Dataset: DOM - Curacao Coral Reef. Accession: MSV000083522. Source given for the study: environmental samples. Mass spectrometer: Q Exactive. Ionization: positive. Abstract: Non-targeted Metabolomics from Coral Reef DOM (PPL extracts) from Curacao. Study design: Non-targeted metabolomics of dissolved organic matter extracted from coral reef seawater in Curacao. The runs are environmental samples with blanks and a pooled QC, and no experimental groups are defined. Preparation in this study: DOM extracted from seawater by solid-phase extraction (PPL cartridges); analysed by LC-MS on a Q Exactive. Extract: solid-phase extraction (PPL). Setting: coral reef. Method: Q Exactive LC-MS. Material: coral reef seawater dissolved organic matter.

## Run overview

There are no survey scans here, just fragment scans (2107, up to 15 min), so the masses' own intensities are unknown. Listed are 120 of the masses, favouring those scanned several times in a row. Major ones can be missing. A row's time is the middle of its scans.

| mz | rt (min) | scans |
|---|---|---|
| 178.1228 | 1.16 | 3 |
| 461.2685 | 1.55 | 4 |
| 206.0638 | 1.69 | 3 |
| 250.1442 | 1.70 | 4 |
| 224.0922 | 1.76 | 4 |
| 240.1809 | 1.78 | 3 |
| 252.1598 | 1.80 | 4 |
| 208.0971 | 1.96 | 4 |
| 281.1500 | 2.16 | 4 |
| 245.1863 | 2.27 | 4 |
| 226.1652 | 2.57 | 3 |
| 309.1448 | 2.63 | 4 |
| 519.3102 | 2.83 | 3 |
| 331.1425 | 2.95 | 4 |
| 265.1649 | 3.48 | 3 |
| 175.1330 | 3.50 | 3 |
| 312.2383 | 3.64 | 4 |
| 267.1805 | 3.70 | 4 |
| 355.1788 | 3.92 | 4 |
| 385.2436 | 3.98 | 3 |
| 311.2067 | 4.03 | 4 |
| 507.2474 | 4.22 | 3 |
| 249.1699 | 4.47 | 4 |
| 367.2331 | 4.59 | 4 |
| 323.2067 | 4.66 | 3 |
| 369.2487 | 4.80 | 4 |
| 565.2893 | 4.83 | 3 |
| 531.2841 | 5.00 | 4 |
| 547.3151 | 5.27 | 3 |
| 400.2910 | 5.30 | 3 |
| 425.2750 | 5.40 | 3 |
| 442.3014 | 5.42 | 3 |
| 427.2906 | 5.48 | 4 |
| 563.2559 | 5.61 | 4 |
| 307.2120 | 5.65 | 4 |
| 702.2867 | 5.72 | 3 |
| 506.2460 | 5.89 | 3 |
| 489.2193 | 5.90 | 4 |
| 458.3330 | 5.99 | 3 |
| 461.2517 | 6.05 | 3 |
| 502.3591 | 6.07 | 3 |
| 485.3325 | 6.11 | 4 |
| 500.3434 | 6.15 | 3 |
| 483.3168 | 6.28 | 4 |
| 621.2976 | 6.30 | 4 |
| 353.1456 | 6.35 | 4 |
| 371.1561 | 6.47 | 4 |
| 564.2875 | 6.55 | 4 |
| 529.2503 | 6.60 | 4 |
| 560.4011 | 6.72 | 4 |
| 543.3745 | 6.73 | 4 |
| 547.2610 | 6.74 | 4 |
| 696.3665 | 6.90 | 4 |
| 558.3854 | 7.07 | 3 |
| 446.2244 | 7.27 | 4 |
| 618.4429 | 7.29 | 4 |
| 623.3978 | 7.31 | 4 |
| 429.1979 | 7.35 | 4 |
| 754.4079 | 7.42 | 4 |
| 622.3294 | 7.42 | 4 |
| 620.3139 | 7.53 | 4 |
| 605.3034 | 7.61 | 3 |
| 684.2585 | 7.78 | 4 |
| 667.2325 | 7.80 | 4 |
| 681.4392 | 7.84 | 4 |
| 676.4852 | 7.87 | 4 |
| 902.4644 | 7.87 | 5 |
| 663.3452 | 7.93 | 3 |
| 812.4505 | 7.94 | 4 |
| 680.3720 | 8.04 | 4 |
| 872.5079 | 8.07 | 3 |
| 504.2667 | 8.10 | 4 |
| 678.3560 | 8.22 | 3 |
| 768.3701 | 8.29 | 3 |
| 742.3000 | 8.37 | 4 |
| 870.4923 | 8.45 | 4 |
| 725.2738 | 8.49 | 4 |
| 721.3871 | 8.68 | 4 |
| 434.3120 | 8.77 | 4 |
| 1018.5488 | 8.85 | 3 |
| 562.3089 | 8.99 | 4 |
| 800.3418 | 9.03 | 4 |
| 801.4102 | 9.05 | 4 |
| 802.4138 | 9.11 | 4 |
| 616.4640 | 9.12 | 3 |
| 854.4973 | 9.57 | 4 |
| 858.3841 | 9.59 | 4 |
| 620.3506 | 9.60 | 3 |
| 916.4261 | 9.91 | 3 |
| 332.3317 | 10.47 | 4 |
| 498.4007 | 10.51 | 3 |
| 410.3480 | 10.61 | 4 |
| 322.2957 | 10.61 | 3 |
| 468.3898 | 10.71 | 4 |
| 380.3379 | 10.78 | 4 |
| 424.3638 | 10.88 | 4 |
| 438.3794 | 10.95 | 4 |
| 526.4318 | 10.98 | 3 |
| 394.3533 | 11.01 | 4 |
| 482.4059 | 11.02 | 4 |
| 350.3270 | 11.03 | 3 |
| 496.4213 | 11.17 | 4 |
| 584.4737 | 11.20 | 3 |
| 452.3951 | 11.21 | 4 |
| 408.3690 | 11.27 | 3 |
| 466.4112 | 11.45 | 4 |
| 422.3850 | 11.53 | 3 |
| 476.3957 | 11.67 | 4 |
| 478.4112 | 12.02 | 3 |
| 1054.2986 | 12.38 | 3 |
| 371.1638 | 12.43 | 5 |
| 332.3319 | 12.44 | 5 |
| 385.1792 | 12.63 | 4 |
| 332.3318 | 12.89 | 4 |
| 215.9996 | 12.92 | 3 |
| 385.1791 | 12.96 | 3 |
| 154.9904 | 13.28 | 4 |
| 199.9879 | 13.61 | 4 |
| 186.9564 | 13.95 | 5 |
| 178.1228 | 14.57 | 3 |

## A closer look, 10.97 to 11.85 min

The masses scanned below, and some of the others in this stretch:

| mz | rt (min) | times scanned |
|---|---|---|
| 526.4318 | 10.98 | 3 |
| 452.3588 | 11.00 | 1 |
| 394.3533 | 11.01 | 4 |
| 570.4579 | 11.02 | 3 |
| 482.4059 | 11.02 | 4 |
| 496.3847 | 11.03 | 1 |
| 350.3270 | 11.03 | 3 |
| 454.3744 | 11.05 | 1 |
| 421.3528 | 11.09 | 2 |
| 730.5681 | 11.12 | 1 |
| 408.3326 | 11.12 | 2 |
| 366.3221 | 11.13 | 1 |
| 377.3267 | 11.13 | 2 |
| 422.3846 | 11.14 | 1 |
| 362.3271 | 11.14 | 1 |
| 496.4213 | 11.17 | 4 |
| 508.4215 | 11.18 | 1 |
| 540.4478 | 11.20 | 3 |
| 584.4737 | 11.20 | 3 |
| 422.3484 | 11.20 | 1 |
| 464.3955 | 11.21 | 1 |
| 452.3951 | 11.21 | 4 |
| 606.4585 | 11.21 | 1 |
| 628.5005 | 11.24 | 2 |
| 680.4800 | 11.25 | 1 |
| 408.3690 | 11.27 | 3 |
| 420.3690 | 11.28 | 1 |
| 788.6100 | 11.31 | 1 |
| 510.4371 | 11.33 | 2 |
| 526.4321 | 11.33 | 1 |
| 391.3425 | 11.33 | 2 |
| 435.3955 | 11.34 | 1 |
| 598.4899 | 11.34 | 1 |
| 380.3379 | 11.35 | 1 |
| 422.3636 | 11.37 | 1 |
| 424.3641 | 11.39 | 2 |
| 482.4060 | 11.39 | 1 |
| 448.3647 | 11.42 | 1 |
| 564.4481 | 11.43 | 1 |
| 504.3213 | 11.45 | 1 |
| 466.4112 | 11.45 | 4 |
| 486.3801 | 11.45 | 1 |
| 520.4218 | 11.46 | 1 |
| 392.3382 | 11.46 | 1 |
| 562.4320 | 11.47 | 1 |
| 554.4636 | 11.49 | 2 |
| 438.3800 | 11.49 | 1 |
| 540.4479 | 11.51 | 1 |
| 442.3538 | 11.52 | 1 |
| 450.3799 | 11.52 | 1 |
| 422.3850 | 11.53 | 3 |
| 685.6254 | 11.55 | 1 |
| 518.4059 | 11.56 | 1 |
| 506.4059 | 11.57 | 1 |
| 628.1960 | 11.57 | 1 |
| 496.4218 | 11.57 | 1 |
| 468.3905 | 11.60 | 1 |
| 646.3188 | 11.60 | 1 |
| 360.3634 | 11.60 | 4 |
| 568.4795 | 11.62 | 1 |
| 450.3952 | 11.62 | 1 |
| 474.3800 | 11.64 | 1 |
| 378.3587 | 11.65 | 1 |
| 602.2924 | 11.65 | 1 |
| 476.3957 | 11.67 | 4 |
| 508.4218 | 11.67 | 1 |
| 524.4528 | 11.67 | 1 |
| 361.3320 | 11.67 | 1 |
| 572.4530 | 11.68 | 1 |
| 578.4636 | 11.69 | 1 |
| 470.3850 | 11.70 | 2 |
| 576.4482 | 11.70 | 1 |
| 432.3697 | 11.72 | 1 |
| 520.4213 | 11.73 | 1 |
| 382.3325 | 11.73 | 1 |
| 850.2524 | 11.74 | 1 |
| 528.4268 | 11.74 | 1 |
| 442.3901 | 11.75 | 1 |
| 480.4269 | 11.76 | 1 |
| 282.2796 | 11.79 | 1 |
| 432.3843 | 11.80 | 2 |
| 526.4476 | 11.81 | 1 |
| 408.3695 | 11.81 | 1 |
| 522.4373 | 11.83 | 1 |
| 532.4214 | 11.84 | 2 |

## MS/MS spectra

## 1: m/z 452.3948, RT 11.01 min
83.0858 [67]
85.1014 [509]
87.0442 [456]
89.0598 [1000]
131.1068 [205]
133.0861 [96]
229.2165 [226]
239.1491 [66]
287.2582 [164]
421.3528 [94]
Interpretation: Likely formula C24H50O6 ([M+NH4]+, ion C24H54NO6+). Confidence 0.73.
Peaks: 421.3528 = C23H49O6+ (CH5N lost) | 239.1491 = C10H23O6+ | 229.2165 = C14H29O2+ | 131.1068 = C7H15O2+ | 87.0442 = C4H7O2+ | 85.1014 = C6H13+ | 83.0858 = C6H11+

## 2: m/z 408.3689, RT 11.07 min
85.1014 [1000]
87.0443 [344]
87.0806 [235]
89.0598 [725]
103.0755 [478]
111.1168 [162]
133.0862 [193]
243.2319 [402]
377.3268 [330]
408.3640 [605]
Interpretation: Mass differences fit CH5N to 377.3268. By mass alone: 133.0862 C6H13O3+, 111.1168 C8H15+, 103.0755 C5H11O2+, 89.0598 C4H9O2+, 87.0806 C5H11O+, 87.0443 C4H7O2+, 85.1014 C6H13+. Commonly read as 133.0862 (polyethylene glycol unit), 89.0598 (polyethylene glycol unit), though other structures fit. No confident formula. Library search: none.

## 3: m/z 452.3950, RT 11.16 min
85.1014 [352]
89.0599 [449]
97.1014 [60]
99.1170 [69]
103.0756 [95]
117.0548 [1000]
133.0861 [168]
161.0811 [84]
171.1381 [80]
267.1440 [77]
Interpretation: Likely formula C24H50O6 ([M+NH4]+, ion C24H54NO6+). Confidence 0.78.
Peaks: 171.1381 = C10H19O2+ | 161.0811 = C7H13O4+ | 117.0548 = C5H9O3+ | 103.0756 = C5H11O2+ | 99.1170 = C7H15+ | 97.1014 = C7H13+ | 85.1014 = C6H13+
Structure candidates for C24H50O6 [M+NH4]+, most likely first: CCCCCCCCCCCCCCOCCOCCOCCOCCOCCO 0.26 | CCCCCCCCCCCCCOCCOCCOCCOCCOCCOC 0.09 | something else 0.65

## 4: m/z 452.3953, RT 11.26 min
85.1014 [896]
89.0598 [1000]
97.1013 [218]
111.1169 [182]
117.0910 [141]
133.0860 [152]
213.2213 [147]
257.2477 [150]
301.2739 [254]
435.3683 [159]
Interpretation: Tentatively CCCCCCCCCCCCCCOCCOCCOCCOCCOCCO or a related isomer (C24H50O6, [M+NH4]+). Confidence 0.52. Likely class: Organooxygen compounds.
Peaks: 435.3683 = C24H51O6+ (NH3 lost) | 213.2213 = C14H29O+ | 117.0910 = C6H13O2+ | 111.1169 = C8H15+ | 97.1013 = C7H13+ | 85.1014 = C6H13+

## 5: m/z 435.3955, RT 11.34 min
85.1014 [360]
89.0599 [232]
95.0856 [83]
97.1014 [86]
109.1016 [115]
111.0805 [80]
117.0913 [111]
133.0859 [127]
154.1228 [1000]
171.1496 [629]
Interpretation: Likely formula C27H50N2O2 ([M+H]+, ion C27H51N2O2+). Confidence 0.75.
Peaks: 171.1496 = C9H19N2O+ | 154.1228 = C9H16NO+ | 117.0913 = C6H13O2+ | 111.0805 = C7H11O+ | 109.1016 = C8H13+ | 97.1014 = C7H13+ | 95.0856 = C7H11+ | 85.1014 = C6H13+

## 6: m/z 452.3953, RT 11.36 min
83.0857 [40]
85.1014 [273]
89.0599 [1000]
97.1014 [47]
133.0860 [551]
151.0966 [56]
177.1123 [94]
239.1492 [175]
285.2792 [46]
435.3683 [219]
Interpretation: Tentatively CCCCCCCCCCCCCCOCCOCCOCCOCCOCCO or a related isomer (C24H50O6, [M+NH4]+). Confidence 0.54. Likely class: Organooxygen compounds.
Peaks: 435.3683 = C24H51O6+ (NH3 lost) | 239.1492 = C10H23O6+ | 151.0966 = C6H15O4+ | 97.1014 = C7H13+ | 85.1014 = C6H13+

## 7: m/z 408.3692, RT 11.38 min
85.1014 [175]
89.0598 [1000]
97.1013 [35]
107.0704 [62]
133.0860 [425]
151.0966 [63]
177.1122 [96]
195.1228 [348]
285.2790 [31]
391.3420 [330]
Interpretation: Tentatively 2-[2-[2-(2-tetradecoxyethoxy)ethoxy]ethoxy]ethanol, CCCCCCCCCCCCCCOCCOCCOCCOCCO or a related isomer (C22H46O5, [M+NH4]+). Confidence 0.69. Likely class: Organooxygen compounds.
Peaks: 391.3420 = C22H47O5+ (NH3 lost) | 195.1228 = C8H19O5+ | 151.0966 = C6H15O4+ | 107.0704 = C4H11O3+ | 85.1014 = C6H13+

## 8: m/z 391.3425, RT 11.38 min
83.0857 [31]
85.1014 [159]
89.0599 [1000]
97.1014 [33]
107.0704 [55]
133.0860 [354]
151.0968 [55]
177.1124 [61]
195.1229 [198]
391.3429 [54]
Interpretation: Appears at about the same time as scan 7, and together they fit one molecule, C22H46O5, as [M+NH4]+ there and [M+H]+ here. So this ion is probably C22H47O5+.
Peaks: 391.3429 = C22H47O5+ precursor | 195.1229 = C8H19O5+ | 151.0968 = C6H15O4+ | 107.0704 = C4H11O3+ | 85.1014 = C6H13+

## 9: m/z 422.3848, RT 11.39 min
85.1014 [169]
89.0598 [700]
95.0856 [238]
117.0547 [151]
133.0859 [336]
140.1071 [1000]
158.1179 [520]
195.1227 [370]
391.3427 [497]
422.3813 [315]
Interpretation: The ion is C23H52NO5+. A better scan would help confirm this. Confidence 0.96.
Peaks: 422.3813 = C23H52NO5+ precursor | 391.3427 = C22H47O5+ (CH5N lost) | 195.1227 = C8H19O5+ | 158.1179 = C8H16NO2+ | 117.0547 = C5H9O3+ | 95.0856 = C7H11+ | 85.1014 = C6H13+

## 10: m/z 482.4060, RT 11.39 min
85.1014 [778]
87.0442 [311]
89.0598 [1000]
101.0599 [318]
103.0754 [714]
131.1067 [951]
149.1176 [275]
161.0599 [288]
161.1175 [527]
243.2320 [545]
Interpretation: Likely formula C25H52O7 ([M+NH4]+, ion C25H56NO7+). A better scan would help confirm this. Confidence 0.76.
Peaks: 243.2320 = C15H31O2+ | 161.1175 = C8H17O3+ | 149.1176 = C7H17O3+ | 131.1067 = C7H15O2+ | 103.0754 = C5H11O2+ | 101.0599 = C5H9O2+ | 87.0442 = C4H7O2+ | 85.1014 = C6H13+

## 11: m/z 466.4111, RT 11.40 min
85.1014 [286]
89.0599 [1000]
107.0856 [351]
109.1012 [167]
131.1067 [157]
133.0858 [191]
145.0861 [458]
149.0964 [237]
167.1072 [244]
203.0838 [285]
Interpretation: Likely formula C25H52O6 ([M+NH4]+, ion C25H56NO6+). Confidence 0.90. Likely class: Organooxygen compounds. A better scan would help confirm this.
Peaks: 167.1072 = C10H15O2+ | 149.0964 = C10H13O+ | 145.0861 = C7H13O3+ | 131.1067 = C7H15O2+ | 109.1012 = C8H13+ | 107.0856 = C8H11+ | 85.1014 = C6H13+
Structure candidates for C25H52O6 [M+NH4]+, most likely first: CCCCCCCCCCCCOCCOCCOCC(C)OCC(C)OCC(C)O (in silico) 0.09 | CCCCCCCCCCCCOCC(C)OCC(C)OCC(C)OCCOCCO 0.05 | something else 0.86

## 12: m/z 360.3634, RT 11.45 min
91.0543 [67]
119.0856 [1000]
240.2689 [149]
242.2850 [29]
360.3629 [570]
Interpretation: The ion is C25H46N+. Confidence 1.00.
Peaks: 360.3629 = C25H46N+ precursor | 240.2689 = C16H34N+ | 119.0856 = C9H11+ | 91.0543 = C7H7+

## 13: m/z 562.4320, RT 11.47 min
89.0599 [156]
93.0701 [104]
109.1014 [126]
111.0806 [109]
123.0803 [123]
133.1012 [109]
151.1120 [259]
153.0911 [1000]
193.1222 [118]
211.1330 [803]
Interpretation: Tentative composition C28H61NNaO8+. Another ion of the same compound would help confirm this. Confidence 0.72.
Peaks: 211.1330 = C12H19O3+ | 193.1222 = C12H17O2+ | 153.0911 = C9H13O2+ | 151.1120 = C10H15O+ | 133.1012 = C10H13+ | 123.0803 = C8H11O+ | 111.0806 = C7H11O+ | 109.1014 = C8H13+ | 93.0701 = C7H9+

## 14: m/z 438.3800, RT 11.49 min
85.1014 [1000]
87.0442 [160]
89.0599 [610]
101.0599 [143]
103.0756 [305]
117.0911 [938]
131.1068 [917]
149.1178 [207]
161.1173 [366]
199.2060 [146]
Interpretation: By mass alone: 161.1173 C8H17O3+, 149.1178 C7H17O3+, 131.1068 C7H15O2+, 117.0911 C6H13O2+, 103.0756 C5H11O2+, 101.0599 C5H9O2+, 89.0599 C4H9O2+, 87.0442 C4H7O2+, 85.1014 C6H13+. Commonly read as 89.0599 (polyethylene glycol unit), though other structures fit. No confident formula. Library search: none.

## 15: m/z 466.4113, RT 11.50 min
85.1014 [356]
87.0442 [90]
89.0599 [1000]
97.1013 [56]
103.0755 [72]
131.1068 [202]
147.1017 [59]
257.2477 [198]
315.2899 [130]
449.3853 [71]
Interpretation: Likely formula C25H52O6 ([M+NH4]+, ion C25H56NO6+). Confidence 0.95.
Peaks: 449.3853 = C25H53O6+ (NH3 lost) | 147.1017 = C7H15O3+ | 131.1068 = C7H15O2+ | 103.0755 = C5H11O2+ | 97.1013 = C7H13+ | 87.0442 = C4H7O2+ | 85.1014 = C6H13+
Structure candidates for C25H52O6 [M+NH4]+, most likely first: CCCCCCCCCCCCOCCOCCOCC(C)OCC(C)OCC(C)O (in silico) 0.11 | CCCCCCCCCCCCOCC(C)OCC(C)OCC(C)OCCOCCO 0.06 | something else 0.83

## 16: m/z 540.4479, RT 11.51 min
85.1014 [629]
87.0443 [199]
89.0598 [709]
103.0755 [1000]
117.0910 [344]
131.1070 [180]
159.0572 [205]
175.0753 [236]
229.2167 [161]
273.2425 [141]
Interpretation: Likely formula C28H58O8 ([M+NH4]+, ion C28H62NO8+). Confidence 0.91.
Peaks: 273.2425 = C16H33O3+ | 229.2167 = C14H29O2+ | 175.0753 = C11H11O2+ | 131.1070 = C7H15O2+ | 117.0910 = C6H13O2+ | 103.0755 = C5H11O2+ | 87.0443 = C4H7O2+ | 85.1014 = C6H13+

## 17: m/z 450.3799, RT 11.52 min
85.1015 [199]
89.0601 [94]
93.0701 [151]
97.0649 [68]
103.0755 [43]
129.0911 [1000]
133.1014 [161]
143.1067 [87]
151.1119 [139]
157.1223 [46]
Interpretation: Tentatively 2-[2-[2-(2-hydroxyethoxy)ethoxy]ethoxy]ethyl hexadecanoate, CCCCCCCCCCCCCCCC(=O)OCCOCCOCCOCCO or a related isomer (C24H48O6, [M+NH4]+). A better scan would help confirm this. Confidence 0.50.
Peaks: 157.1223 = C9H17O2+ | 151.1119 = C10H15O+ | 143.1067 = C8H15O2+ | 133.1014 = C10H13+ | 129.0911 = C7H13O2+ | 103.0755 = C5H11O2+ | 97.0649 = C6H9O+ | 93.0701 = C7H9+ | 85.1015 = C6H13+
Structure candidates for C24H48O6 [M+NH4]+, most likely first: 2-[2-[2-(2-hydroxyethoxy)ethoxy]ethoxy]ethyl hexadecanoate, CCCCCCCCCCCCCCCC(=O)OCCOCCOCCOCCO 0.24 | something else 0.76

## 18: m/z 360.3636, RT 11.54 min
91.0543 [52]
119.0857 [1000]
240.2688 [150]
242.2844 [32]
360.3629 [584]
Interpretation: The ion is C25H46N+. Confidence 1.00. Likely class: Benzene and substituted derivatives.
Peaks: 360.3629 = C25H46N+ precursor | 240.2688 = C16H34N+ | 119.0857 = C9H11+ | 91.0543 = C7H7+

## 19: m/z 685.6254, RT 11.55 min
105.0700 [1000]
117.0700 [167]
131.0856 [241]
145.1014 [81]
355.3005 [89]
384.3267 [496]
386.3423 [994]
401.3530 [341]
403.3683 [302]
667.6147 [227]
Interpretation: Likely formula C44H80N2O3 ([M+H]+, ion C44H81N2O3+). Confidence 0.82.
Peaks: 667.6147 = C44H79N2O2+ (H2O lost) | 403.3683 = C26H47N2O+ | 401.3530 = C26H45N2O+ | 386.3423 = C26H44NO+ | 384.3267 = C26H42NO+ | 355.3005 = C25H39O+ | 145.1014 = C11H13+ | 131.0856 = C10H11+ | 117.0700 = C9H9+ | 105.0700 = C8H9+

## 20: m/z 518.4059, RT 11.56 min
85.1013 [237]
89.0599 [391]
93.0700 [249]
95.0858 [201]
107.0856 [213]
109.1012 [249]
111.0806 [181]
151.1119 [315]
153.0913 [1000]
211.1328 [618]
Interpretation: Likely formula C28H52O7 ([M+NH4]+, ion C28H56NO7+). Confidence 0.86.
Peaks: 211.1328 = C12H19O3+ | 153.0913 = C9H13O2+ | 151.1119 = C10H15O+ | 111.0806 = C7H11O+ | 109.1012 = C8H13+ | 107.0856 = C8H11+ | 95.0858 = C7H11+ | 93.0700 = C7H9+ | 85.1013 = C6H13+

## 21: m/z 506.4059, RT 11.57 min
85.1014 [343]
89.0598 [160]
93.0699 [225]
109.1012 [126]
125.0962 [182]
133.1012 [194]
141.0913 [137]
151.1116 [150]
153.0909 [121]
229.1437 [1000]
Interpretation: Likely formula C27H52O7 ([M+NH4]+, ion C27H56NO7+). Confidence 0.82.
Peaks: 229.1437 = C12H21O4+ | 153.0909 = C9H13O2+ | 151.1116 = C10H15O+ | 141.0913 = C8H13O2+ | 133.1012 = C10H13+ | 125.0962 = C8H13O+ | 109.1012 = C8H13+ | 93.0699 = C7H9+ | 85.1014 = C6H13+

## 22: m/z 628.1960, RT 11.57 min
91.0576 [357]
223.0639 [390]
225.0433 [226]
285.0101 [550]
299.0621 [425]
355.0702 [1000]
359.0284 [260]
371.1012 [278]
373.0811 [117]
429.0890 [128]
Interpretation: Likely siloxane background ion. Confidence 0.95.

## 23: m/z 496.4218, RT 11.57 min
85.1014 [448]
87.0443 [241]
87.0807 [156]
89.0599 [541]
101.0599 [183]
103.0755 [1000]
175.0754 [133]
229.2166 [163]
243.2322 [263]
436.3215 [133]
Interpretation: Likely formula C26H54O7 ([M+NH4]+, ion C26H58NO7+). Confidence 0.96.
Peaks: 243.2322 = C15H31O2+ | 229.2166 = C14H29O2+ | 103.0755 = C5H11O2+ | 101.0599 = C5H9O2+ | 87.0807 = C5H11O+ | 87.0443 = C4H7O2+ | 85.1014 = C6H13+

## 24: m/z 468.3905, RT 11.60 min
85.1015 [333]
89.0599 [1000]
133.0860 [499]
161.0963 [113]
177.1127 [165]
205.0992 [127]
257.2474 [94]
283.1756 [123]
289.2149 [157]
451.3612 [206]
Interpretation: Tentative composition C24H54NO7+. A better scan would help confirm this. Confidence 0.54.
Peaks: 283.1756 = C12H27O7+ | 257.2474 = C16H33O2+ | 161.0963 = C11H13O+ | 85.1015 = C6H13+
Structure candidates for C24H50O7 [M+NH4]+, most likely first: Hexaethylene glycol monododecyl ether, CCCCCCCCCCCCOCCOCCOCCOCCOCCOCCO 0.12 | something else 0.88

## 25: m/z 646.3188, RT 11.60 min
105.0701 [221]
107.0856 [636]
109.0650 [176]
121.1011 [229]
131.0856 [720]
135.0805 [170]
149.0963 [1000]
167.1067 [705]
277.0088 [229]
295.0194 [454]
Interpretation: By mass alone: 149.0963 C10H13O+, 135.0805 C9H11O+, 131.0856 C10H11+, 121.1011 C9H13+, 109.0650 C7H9O+, 107.0856 C8H11+, 105.0701 C8H9+. Candidate ion formulas, none certain: C29H48N3O13+ 0.10. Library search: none.

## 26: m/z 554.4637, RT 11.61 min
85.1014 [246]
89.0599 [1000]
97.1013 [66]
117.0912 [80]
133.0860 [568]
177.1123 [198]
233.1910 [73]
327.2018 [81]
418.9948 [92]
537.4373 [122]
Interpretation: Likely formula C29H60O8 ([M+NH4]+, ion C29H64NO8+). Confidence 0.96.
Peaks: 537.4373 = C29H61O8+ (NH3 lost) | 327.2018 = C14H31O8+ | 233.1910 = C16H25O+ | 117.0912 = C6H13O2+ | 97.1013 = C7H13+ | 85.1014 = C6H13+
Structure candidates for C29H60O8 [M+NH4]+, most likely first: CCCCCCCCCCCCCCCOCCOCCOCCOCCOCCOCCOCCO 0.48 | something else 0.52

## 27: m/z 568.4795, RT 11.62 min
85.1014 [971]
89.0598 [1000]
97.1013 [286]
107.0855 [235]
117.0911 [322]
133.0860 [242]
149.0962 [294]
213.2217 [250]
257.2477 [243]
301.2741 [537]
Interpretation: Tentatively CCCCCCCCCCCCOCC(C)OCC(C)OCC(C)OCC(C)OCCOCCOCCO or a related isomer (C30H62O8, [M+NH4]+). Confidence 0.51. Likely class: Organooxygen compounds.
Peaks: 301.2741 = C18H37O3+ | 257.2477 = C16H33O2+ | 213.2217 = C14H29O+ | 149.0962 = C10H13O+ | 117.0911 = C6H13O2+ | 107.0855 = C8H11+ | 97.1013 = C7H13+ | 85.1014 = C6H13+

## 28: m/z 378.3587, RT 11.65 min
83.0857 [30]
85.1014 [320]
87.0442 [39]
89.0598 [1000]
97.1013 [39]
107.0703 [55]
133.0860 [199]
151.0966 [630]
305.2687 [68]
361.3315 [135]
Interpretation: Tentatively 2-[2-(2-pentadecoxyethoxy)ethoxy]ethanol, CCCCCCCCCCCCCCCOCCOCCOCCO or a related isomer (C21H44O4, [M+NH4]+). Confidence 0.65.
Peaks: 361.3315 = C21H45O4+ (NH3 lost) | 305.2687 = C17H37O4+ (C4H11N lost) | 151.0966 = C6H15O4+ | 107.0703 = C4H11O3+ | 85.1014 = C6H13+

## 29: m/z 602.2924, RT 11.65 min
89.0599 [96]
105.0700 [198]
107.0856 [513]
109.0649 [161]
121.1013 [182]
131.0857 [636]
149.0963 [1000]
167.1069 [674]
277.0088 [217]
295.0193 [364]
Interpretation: By mass alone: 149.0963 C10H13O+, 131.0857 C10H11+, 121.1013 C9H13+, 109.0649 C7H9O+, 107.0856 C8H11+, 105.0700 C8H9+, 89.0599 C4H9O2+. Candidate ion formulas, none certain: C27H44N3O12+ 0.09. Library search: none.

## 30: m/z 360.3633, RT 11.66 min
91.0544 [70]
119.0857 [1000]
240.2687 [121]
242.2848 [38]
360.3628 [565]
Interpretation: The ion is C25H46N+. Confidence 1.00.
Peaks: 360.3628 = C25H46N+ precursor | 240.2687 = C16H34N+ | 119.0857 = C9H11+ | 91.0544 = C7H7+

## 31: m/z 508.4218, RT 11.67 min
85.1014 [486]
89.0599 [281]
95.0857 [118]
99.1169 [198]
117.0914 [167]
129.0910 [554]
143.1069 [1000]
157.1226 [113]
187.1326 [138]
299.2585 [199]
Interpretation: Tentative composition C27H58NO7+. Confidence 0.56.
Peaks: 187.1326 = C10H19O3+ | 157.1226 = C9H17O2+ | 143.1069 = C8H15O2+ | 129.0910 = C7H13O2+ | 117.0914 = C6H13O2+ | 99.1169 = C7H15+ | 95.0857 = C7H11+ | 85.1014 = C6H13+

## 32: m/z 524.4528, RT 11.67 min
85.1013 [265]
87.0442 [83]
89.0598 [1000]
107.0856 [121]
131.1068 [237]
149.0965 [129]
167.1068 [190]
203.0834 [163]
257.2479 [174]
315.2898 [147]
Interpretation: Likely formula C28H58O7 ([M+NH4]+, ion C28H62NO7+). Confidence 0.93. Likely class: Organooxygen compounds.
Peaks: 257.2479 = C16H33O2+ | 167.1068 = C10H15O2+ | 149.0965 = C10H13O+ | 131.1068 = C7H15O2+ | 107.0856 = C8H11+ | 87.0442 = C4H7O2+ | 85.1013 = C6H13+

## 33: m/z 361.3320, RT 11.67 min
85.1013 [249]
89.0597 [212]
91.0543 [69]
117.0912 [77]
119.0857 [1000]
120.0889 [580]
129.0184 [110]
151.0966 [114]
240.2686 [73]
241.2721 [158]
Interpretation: Elutes with scan 28, and together they fit one molecule, C21H44O4, as [M+NH4]+ there and [M+H]+ here. The ion is then C21H45O4+.
Peaks: 151.0966 = C6H15O4+ | 119.0857 = C9H11+ | 117.0912 = C6H13O2+ | 91.0543 = C7H7+ | 85.1013 = C6H13+
Structure candidates for C21H44O4 [M+H]+, most likely first: 2-[2-(2-pentadecoxyethoxy)ethoxy]ethanol, CCCCCCCCCCCCCCCOCCOCCOCCO 0.34 | 2-[2-[2-(3,7,11-trimethyldodecoxy)ethoxy]ethoxy]ethanol, CC(C)CCCC(C)CCCC(C)CCOCCOCCOCCO 0.04 | something else 0.62

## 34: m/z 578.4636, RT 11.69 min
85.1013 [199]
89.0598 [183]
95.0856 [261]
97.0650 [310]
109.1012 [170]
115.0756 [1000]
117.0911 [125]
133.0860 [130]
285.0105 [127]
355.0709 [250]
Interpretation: By mass alone: 133.0860 C6H13O3+, 117.0911 C6H13O2+, 115.0756 C6H11O2+, 109.1012 C8H13+, 97.0650 C6H9O+, 95.0856 C7H11+, 89.0598 C4H9O2+, 85.1013 C6H13+. Commonly read as 89.0598 (polyethylene glycol unit), though other structures fit. No confident formula. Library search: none.

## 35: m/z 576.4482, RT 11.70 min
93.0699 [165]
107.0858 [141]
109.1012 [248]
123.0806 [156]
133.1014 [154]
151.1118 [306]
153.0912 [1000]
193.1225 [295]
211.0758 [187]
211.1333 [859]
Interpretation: Candidate ion formulas, none certain: C31H62NO8+ 0.83. If C31H62NO8+: fragments: 211.1333 C12H19O3+, 211.0758 C14H11O2+, 193.1225 C12H17O2+, 153.0912 C9H13O2+, 151.1118 C10H15O+, 133.1014 C10H13+, 123.0806 C8H11O+, 109.1012 C8H13+, 107.0858 C8H11+, 93.0699 C7H9+. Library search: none.

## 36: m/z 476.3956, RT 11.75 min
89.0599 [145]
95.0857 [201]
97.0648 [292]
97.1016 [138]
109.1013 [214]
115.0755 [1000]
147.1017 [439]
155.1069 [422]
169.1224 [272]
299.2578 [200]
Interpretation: Tentative composition C26H54NO6+. Confidence 0.56.
Peaks: 299.2578 = C18H35O3+ | 169.1224 = C10H17O2+ | 155.1069 = C9H15O2+ | 147.1017 = C7H15O3+ | 115.0755 = C6H11O2+ | 109.1013 = C8H13+ | 97.1016 = C7H13+ | 97.0648 = C6H9O+ | 95.0857 = C7H11+

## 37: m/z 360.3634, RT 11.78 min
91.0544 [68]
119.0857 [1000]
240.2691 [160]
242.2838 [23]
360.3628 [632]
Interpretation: The ion is C25H46N+. Confidence 1.00. Likely class: Benzene and substituted derivatives.
Peaks: 360.3628 = C25H46N+ precursor | 240.2691 = C16H34N+ | 119.0857 = C9H11+ | 91.0544 = C7H7+

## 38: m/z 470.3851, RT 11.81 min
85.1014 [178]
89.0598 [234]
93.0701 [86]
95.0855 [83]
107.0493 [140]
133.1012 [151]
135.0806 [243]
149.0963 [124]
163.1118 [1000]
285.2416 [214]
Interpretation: Tentative composition C27H52NO5+. Confidence 0.57.
Peaks: 285.2416 = C17H33O3+ | 163.1118 = C11H15O+ | 149.0963 = C10H13O+ | 135.0806 = C9H11O+ | 133.1012 = C10H13+ | 107.0493 = C7H7O+ | 95.0855 = C7H11+ | 93.0701 = C7H9+ | 85.1014 = C6H13+

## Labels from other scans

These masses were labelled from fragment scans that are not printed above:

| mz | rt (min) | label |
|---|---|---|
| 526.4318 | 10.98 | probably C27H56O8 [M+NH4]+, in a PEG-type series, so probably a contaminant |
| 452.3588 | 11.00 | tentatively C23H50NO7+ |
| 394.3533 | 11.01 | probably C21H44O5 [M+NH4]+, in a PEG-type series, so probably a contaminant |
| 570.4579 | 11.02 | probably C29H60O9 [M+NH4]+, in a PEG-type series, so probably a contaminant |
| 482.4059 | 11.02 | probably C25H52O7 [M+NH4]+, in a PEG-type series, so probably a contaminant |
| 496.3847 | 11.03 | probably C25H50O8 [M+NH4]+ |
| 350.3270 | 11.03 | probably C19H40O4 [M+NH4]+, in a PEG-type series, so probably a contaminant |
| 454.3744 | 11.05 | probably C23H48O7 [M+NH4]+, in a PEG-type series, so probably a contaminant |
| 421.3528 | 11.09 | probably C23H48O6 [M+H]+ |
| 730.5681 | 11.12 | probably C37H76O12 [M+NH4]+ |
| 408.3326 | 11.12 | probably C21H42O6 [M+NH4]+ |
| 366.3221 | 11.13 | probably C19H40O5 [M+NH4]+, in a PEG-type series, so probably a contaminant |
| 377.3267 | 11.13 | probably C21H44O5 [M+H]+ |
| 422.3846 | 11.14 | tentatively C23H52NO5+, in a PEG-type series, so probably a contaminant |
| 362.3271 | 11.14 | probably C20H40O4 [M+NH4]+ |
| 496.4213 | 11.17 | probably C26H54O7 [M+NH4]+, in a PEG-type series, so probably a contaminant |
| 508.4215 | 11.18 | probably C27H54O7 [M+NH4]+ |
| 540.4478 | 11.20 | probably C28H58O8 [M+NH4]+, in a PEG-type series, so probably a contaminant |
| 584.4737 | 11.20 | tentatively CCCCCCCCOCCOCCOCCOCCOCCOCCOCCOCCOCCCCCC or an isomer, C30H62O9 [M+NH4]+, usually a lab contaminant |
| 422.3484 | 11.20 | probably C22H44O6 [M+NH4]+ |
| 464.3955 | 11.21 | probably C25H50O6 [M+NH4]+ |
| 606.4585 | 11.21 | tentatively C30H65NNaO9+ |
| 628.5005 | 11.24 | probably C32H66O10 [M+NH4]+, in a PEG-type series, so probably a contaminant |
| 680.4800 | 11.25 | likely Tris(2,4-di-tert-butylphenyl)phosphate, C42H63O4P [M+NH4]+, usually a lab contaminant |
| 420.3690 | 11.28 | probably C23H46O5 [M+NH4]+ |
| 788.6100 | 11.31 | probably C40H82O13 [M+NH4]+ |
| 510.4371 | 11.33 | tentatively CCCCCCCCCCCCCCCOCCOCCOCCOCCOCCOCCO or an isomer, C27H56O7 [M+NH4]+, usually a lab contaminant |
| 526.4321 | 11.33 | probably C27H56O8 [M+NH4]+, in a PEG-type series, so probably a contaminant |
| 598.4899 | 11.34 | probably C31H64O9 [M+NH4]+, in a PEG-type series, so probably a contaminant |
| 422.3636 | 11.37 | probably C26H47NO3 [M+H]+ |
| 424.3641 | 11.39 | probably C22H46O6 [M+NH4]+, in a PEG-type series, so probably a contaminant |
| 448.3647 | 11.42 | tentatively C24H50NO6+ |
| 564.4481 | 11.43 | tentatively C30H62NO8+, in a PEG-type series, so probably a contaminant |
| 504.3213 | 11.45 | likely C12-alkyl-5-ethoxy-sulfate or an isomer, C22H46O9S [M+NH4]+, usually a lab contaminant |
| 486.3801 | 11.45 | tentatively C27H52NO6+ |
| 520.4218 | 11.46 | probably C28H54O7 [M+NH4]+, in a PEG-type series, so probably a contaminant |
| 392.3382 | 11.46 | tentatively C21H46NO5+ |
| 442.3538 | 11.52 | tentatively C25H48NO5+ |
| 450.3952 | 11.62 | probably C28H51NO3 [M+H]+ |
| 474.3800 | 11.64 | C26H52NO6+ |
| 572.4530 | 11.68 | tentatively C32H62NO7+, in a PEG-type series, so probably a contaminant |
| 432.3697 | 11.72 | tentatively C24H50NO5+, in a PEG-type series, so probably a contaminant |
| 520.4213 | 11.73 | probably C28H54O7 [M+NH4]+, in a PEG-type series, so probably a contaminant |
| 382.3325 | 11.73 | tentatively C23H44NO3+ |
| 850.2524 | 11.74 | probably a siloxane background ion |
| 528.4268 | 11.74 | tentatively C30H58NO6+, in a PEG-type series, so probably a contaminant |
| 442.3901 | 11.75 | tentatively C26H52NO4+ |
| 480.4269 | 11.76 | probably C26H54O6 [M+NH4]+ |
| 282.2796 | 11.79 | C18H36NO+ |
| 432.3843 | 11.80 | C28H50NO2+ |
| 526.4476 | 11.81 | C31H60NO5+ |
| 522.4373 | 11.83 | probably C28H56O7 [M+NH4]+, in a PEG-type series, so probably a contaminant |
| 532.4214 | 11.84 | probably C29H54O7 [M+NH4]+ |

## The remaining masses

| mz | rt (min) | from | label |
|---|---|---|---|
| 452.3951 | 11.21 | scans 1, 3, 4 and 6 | tentatively CCCCCCCCCCCCCCOCCOCCOCCOCCOCCO or an isomer, C24H50O6 [M+NH4]+, usually a lab contaminant |
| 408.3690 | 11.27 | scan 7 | tentatively 2-[2-[2-(2-tetradecoxyethoxy)ethoxy]ethoxy]ethanol or an isomer, C22H46O5 [M+NH4]+, usually a lab contaminant |
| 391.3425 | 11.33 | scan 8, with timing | probably [M+H]+ of the molecule that gives 408.3690 (C22H46O5), usually a lab contaminant |
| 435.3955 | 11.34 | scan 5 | probably C27H50N2O2 [M+H]+ |
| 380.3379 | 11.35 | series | probably a PEG-type polymer or detergent, in a series with steps of C2H4O |
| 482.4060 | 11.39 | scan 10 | probably C25H52O7 [M+NH4]+, in a PEG-type series, so probably a contaminant |
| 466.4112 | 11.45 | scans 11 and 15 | probably C25H52O6 [M+NH4]+, in a PEG-type series, so probably a contaminant |
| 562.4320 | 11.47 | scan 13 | tentatively C28H61NNaO8+ |
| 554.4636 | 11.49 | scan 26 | probably C29H60O8 [M+NH4]+, in a PEG-type series, so probably a contaminant |
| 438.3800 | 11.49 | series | probably a PEG-type polymer or detergent, in a series with steps of C2H4O |
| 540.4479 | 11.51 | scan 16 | probably C28H58O8 [M+NH4]+, in a PEG-type series, so probably a contaminant |
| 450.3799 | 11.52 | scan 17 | tentatively 2-[2-[2-(2-hydroxyethoxy)ethoxy]ethoxy]ethyl hexadecanoate or an isomer, C24H48O6 [M+NH4]+, usually a lab contaminant |
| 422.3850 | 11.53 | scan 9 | probably C23H52NO5+, in a PEG-type series, so probably a contaminant |
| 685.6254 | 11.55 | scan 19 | probably C44H80N2O3 [M+H]+ |
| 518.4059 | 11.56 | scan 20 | probably C28H52O7 [M+NH4]+ |
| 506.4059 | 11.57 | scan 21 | probably C27H52O7 [M+NH4]+ |
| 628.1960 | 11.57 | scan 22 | probably a siloxane background ion |
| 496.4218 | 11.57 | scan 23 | probably C26H54O7 [M+NH4]+, in a PEG-type series, so probably a contaminant |
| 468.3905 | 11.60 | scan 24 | tentatively C24H54NO7+, in a PEG-type series, so probably a contaminant |
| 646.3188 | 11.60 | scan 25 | unassigned |
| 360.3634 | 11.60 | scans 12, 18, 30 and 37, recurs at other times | C25H46N+ (perhaps background, or a peak's tail) |
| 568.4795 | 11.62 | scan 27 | tentatively CCCCCCCCCCCCOCC(C)OCC(C)OCC(C)OCC(C)OCCOCCOCCO or an isomer, C30H62O8 [M+NH4]+, usually a lab contaminant |
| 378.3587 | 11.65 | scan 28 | tentatively 2-[2-(2-pentadecoxyethoxy)ethoxy]ethanol or an isomer, C21H44O4 [M+NH4]+, usually a lab contaminant |
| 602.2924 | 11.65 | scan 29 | unassigned |
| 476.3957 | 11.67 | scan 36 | tentatively C26H54NO6+, in a PEG-type series, so probably a contaminant |
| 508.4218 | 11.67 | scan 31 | tentatively C27H58NO7+ |
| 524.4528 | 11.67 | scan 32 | probably C28H58O7 [M+NH4]+ |
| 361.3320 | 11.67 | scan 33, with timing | probably [M+H]+ of the molecule that gives 378.3587 (tentatively 2-[2-(2-pentadecoxyethoxy)ethoxy]ethanol or an isomer), usually a lab contaminant |
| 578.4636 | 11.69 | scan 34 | unassigned |
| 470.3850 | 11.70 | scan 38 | tentatively C27H52NO5+ |
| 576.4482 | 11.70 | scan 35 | unassigned |
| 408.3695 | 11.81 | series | probably a PEG-type polymer or detergent, in a series with steps of C2H4O |

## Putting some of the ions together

- At 11.27 min, 2 masses probably come from one molecule, tentatively 2-[2-[2-(2-tetradecoxyethoxy)ethoxy]ethoxy]ethanol or an isomer (C22H46O5), usually a lab contaminant: 408.3690 [M+NH4]+ and 391.3425 [M+H]+.
- At 11.65 min, 2 masses probably come from one molecule, tentatively 2-[2-(2-pentadecoxyethoxy)ethoxy]ethanol or an isomer (C21H44O4), usually a lab contaminant: 378.3587 [M+NH4]+ and 361.3320 [M+H]+.